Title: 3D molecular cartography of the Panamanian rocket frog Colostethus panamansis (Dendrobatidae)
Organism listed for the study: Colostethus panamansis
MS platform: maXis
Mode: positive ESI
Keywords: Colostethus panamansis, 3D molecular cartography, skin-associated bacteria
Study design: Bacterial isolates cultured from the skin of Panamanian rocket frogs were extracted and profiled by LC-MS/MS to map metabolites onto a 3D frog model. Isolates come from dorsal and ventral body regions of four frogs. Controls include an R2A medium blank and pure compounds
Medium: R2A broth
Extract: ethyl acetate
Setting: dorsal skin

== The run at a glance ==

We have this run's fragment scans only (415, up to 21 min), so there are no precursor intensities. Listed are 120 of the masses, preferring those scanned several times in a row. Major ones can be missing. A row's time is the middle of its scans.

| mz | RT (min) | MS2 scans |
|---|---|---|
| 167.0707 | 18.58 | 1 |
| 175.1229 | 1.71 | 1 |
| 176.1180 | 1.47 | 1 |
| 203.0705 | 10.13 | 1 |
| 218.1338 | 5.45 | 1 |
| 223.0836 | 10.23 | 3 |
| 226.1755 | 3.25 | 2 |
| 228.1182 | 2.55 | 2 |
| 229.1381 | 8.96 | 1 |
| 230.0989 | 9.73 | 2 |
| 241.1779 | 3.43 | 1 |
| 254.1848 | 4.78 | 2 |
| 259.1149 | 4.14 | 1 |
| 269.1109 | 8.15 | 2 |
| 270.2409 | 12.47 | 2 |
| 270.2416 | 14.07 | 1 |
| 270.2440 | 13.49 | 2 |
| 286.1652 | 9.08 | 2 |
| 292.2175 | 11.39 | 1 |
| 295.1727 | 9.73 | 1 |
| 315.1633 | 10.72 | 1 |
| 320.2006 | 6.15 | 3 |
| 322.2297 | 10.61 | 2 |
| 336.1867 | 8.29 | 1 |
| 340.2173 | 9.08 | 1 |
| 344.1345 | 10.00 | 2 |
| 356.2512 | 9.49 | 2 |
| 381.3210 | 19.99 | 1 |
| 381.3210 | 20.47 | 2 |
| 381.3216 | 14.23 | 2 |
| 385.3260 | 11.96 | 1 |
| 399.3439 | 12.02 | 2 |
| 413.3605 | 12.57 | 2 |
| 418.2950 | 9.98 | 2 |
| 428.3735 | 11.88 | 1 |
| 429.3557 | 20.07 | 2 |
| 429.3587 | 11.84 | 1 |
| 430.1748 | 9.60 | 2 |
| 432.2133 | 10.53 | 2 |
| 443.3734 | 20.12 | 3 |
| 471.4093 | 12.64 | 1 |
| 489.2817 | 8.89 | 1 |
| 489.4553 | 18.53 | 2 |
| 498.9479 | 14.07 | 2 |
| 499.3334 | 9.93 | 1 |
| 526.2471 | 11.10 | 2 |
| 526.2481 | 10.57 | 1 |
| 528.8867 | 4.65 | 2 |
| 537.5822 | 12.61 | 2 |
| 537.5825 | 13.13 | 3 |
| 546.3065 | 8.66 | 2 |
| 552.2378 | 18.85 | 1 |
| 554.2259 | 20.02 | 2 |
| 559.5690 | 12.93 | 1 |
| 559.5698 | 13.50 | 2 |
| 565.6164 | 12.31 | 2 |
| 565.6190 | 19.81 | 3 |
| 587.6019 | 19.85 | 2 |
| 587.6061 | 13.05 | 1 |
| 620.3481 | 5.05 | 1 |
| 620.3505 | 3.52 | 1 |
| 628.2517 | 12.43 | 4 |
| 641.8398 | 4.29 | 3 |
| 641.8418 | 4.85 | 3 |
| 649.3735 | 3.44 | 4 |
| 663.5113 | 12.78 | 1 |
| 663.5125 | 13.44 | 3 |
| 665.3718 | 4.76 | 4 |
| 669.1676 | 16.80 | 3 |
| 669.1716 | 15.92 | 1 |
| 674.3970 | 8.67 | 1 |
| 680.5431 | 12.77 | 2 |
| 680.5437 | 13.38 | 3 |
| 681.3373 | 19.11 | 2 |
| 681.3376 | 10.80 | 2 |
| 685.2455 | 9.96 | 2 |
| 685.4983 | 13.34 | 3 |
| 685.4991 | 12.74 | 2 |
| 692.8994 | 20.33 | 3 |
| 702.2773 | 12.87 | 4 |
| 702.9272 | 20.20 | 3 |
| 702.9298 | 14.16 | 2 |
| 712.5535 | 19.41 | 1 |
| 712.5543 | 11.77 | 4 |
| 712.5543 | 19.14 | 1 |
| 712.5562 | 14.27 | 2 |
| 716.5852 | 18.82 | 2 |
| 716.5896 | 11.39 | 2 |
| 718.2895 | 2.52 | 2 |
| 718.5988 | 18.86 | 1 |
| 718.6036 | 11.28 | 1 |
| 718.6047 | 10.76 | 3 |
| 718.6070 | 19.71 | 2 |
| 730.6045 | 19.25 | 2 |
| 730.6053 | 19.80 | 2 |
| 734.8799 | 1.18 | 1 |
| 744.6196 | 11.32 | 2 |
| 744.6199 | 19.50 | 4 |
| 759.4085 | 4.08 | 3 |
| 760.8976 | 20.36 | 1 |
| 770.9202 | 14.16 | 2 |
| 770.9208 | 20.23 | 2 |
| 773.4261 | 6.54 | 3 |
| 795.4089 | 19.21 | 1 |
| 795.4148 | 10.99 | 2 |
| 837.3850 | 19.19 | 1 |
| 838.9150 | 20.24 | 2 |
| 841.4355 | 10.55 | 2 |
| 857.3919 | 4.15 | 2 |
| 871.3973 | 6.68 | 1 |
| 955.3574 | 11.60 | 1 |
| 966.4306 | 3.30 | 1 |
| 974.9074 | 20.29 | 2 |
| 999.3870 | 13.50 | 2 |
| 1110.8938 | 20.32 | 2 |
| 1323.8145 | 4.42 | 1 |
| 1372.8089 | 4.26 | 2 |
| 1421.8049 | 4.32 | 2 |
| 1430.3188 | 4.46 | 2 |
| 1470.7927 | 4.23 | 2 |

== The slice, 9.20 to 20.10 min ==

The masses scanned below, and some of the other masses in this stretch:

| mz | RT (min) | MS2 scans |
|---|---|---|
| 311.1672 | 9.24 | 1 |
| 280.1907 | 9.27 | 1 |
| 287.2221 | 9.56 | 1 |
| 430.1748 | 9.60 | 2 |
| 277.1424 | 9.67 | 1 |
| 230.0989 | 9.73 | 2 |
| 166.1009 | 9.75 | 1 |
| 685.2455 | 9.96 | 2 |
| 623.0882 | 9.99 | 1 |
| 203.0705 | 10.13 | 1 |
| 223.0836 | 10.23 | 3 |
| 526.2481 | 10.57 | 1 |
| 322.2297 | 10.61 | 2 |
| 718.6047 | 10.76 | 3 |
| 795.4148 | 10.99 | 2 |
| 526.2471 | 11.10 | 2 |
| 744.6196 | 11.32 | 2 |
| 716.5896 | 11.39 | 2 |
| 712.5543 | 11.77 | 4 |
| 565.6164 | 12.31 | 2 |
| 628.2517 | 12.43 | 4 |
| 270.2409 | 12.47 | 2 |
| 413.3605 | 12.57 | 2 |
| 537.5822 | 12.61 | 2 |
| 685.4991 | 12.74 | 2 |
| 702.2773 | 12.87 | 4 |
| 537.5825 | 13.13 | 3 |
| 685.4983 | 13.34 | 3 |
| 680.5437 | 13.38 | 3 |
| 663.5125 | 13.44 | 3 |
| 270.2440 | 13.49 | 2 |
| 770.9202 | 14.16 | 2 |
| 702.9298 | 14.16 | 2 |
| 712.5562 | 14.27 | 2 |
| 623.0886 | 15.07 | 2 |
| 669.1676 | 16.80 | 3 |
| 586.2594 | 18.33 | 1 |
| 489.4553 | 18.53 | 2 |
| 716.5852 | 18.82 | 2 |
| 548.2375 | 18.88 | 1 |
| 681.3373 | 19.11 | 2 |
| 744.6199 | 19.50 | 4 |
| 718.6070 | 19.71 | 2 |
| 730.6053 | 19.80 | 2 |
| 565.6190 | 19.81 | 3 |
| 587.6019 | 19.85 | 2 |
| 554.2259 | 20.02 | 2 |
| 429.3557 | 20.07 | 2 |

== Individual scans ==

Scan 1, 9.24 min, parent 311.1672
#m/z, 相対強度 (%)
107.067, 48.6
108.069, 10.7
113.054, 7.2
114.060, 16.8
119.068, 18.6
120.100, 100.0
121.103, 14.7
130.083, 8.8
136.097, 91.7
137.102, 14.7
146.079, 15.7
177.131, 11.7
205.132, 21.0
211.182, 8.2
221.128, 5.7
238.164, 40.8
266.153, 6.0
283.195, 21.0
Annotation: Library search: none. No formula scored well. Small ions: 146.079 C6H12NO3+, 136.097 C5H14NO3+.

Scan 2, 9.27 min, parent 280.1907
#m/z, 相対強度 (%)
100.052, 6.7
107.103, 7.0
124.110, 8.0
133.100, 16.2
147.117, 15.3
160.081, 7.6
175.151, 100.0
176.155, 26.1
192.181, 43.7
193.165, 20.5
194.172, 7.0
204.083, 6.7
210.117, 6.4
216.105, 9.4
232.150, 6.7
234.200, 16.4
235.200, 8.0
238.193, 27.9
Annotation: Best ion formula, uncertain: C16H26NO3+. Some main peaks are unassigned, so the spectrum may be mixed.

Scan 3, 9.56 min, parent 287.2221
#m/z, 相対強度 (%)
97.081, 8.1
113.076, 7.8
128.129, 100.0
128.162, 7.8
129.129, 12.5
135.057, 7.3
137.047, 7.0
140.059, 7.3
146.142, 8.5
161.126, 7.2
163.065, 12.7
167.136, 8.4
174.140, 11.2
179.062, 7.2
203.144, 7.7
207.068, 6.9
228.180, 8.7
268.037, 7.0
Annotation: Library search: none. No formula scored well. Small ions: 146.142 C5H16N5+, 129.129 C8H17O+.

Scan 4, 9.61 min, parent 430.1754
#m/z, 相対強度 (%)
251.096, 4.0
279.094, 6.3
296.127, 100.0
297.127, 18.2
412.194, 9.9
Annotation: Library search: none. Candidate ion formulas, none certain: C25H24N3O4+ 0.08.

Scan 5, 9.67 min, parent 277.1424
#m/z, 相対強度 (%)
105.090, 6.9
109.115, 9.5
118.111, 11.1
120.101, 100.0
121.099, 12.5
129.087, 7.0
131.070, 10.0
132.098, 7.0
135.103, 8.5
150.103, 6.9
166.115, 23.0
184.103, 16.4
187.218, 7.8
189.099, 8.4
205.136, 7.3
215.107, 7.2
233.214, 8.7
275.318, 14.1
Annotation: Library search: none. No formula scored well. Small ions: 120.101 C5H14NO2+, 105.090 C5H13O2+.

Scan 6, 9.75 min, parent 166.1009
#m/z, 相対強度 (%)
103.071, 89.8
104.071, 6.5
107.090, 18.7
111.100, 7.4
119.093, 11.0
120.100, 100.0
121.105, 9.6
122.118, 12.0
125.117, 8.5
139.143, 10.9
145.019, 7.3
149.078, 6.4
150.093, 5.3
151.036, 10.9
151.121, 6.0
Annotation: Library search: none. No formula scored well.

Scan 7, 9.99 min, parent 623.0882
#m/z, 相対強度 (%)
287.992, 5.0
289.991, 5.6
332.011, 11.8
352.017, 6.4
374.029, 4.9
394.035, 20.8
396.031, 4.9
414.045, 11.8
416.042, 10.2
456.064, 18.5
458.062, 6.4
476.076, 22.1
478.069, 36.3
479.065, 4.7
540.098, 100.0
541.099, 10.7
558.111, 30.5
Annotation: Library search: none. Candidate ion formulas, none certain: C18H29N2O18P2+ 0.12.

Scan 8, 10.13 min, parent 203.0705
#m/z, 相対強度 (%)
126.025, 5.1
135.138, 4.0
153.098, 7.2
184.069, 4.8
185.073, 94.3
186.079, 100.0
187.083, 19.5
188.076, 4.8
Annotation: Best ion formula, uncertain: C12H11O3+. A better scan would help confirm this. Some main peaks are unassigned, so the spectrum may be mixed.

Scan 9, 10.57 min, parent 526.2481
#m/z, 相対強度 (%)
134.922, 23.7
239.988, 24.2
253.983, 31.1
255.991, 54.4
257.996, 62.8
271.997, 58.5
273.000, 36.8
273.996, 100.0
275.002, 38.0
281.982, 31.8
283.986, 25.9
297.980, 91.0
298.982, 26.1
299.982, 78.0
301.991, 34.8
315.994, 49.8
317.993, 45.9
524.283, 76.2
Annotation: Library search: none. Candidate ion formulas, none certain: C26H40NO8S+ 0.14.

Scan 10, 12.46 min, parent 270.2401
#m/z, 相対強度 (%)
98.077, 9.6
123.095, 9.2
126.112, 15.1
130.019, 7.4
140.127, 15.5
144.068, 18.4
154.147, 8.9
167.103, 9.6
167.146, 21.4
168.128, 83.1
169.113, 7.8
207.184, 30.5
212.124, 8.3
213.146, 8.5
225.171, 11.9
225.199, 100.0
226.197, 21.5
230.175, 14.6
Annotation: Best ion formula, uncertain: C16H32NO2+. A better scan would help confirm this. Some main peaks are unassigned, so the spectrum may be mixed.

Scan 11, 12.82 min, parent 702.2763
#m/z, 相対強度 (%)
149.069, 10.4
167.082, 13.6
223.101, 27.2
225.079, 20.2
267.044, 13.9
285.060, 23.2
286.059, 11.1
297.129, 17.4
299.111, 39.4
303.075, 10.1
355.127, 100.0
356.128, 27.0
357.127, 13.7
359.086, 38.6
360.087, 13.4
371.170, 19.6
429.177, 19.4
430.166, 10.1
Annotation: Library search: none. Candidate ion formulas, none certain: C35H44NO14+ 0.17.

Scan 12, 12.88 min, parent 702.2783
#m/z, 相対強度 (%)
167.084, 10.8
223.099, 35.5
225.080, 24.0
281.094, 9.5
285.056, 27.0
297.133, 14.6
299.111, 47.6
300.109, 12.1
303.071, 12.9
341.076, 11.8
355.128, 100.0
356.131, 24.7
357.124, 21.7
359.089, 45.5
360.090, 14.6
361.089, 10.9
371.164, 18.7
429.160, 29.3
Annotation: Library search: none. Candidate ion formulas, none certain: C35H44NO14+ 0.09.

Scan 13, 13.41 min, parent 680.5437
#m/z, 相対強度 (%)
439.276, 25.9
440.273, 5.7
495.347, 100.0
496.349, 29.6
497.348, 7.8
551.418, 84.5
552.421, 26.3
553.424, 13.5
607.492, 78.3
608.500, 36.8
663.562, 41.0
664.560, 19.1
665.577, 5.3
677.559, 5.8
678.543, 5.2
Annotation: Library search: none. Candidate ion formulas, none certain: C35H74N3O9+ 0.08.

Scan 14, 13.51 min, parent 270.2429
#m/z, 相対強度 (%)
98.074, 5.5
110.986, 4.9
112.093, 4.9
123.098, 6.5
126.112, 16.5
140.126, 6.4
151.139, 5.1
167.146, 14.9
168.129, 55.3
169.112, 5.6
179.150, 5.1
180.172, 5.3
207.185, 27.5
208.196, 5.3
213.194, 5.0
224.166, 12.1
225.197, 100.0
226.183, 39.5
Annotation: Best ion formula, uncertain: C16H32NO2+. A better scan would help confirm this. Some main peaks are unassigned, so the spectrum may be mixed.

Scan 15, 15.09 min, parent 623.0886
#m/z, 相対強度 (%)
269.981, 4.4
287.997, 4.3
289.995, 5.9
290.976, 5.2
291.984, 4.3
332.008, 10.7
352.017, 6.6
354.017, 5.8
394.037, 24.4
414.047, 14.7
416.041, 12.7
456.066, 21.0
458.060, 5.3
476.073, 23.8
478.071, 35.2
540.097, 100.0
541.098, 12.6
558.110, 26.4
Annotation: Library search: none. Candidate ion formulas, none certain: C18H29N2O18P2+ 0.08.

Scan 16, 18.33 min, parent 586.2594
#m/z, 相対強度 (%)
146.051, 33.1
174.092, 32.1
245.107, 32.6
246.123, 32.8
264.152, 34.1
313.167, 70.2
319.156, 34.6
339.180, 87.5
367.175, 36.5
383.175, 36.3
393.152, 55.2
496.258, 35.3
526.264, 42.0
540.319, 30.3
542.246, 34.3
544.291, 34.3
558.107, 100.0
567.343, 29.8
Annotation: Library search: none. No formula scored well. Losses from the precursor: C8H13NO5 to 383.175.

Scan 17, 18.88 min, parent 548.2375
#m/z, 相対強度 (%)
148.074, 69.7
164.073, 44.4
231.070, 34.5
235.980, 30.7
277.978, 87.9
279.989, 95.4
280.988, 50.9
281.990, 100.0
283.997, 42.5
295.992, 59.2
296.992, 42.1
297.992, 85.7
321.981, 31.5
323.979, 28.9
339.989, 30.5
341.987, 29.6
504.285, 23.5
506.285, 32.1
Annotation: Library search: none. Candidate ion formulas, none certain: C21H42NO13S+ 0.08.

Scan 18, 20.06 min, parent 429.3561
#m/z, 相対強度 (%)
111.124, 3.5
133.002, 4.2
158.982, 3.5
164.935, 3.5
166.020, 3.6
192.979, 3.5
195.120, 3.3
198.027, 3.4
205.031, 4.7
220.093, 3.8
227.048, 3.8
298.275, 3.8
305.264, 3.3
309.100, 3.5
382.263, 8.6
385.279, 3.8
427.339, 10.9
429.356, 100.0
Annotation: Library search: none. No formula scored well.

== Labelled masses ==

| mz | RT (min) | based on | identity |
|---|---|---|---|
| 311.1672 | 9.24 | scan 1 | unknown |
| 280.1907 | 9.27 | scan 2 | tentatively C16H26NO3+ (the spectrum may be mixed) |
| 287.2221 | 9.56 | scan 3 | unknown |
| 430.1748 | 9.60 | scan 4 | unknown |
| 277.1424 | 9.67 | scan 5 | unknown |
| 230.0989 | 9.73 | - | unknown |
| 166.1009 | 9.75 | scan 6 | unknown |
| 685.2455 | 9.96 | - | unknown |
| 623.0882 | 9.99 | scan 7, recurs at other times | unknown (perhaps background, or a peak's tail) |
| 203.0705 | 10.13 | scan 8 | tentatively C12H11O3+ (the spectrum may be mixed) |
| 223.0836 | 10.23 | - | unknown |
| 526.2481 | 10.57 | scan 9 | unknown |
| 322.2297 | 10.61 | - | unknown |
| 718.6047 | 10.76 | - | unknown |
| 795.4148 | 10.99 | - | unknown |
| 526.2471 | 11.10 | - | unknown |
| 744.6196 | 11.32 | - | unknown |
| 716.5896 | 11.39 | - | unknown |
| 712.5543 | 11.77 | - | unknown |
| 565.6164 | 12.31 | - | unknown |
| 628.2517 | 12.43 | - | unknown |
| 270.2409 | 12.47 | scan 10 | tentatively C16H32NO2+ (the spectrum may be mixed) |
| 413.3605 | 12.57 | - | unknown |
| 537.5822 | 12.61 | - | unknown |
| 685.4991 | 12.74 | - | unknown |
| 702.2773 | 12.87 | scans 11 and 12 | unknown |
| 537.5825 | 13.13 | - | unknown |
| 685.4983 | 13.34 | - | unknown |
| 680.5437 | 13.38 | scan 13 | unknown |
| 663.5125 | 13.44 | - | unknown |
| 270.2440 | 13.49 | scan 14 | tentatively C16H32NO2+ (the spectrum may be mixed) |
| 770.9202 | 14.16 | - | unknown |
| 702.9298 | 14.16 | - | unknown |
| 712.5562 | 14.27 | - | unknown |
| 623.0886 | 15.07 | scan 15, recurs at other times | unknown (perhaps background, or a peak's tail) |
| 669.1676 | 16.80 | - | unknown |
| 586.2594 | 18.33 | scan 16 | unknown |
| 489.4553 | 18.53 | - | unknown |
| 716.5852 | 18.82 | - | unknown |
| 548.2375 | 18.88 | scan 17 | unknown |
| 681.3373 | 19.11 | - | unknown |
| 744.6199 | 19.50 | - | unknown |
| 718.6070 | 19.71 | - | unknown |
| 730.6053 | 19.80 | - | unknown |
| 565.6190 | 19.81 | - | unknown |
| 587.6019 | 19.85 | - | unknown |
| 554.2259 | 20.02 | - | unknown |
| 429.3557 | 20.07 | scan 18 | unknown |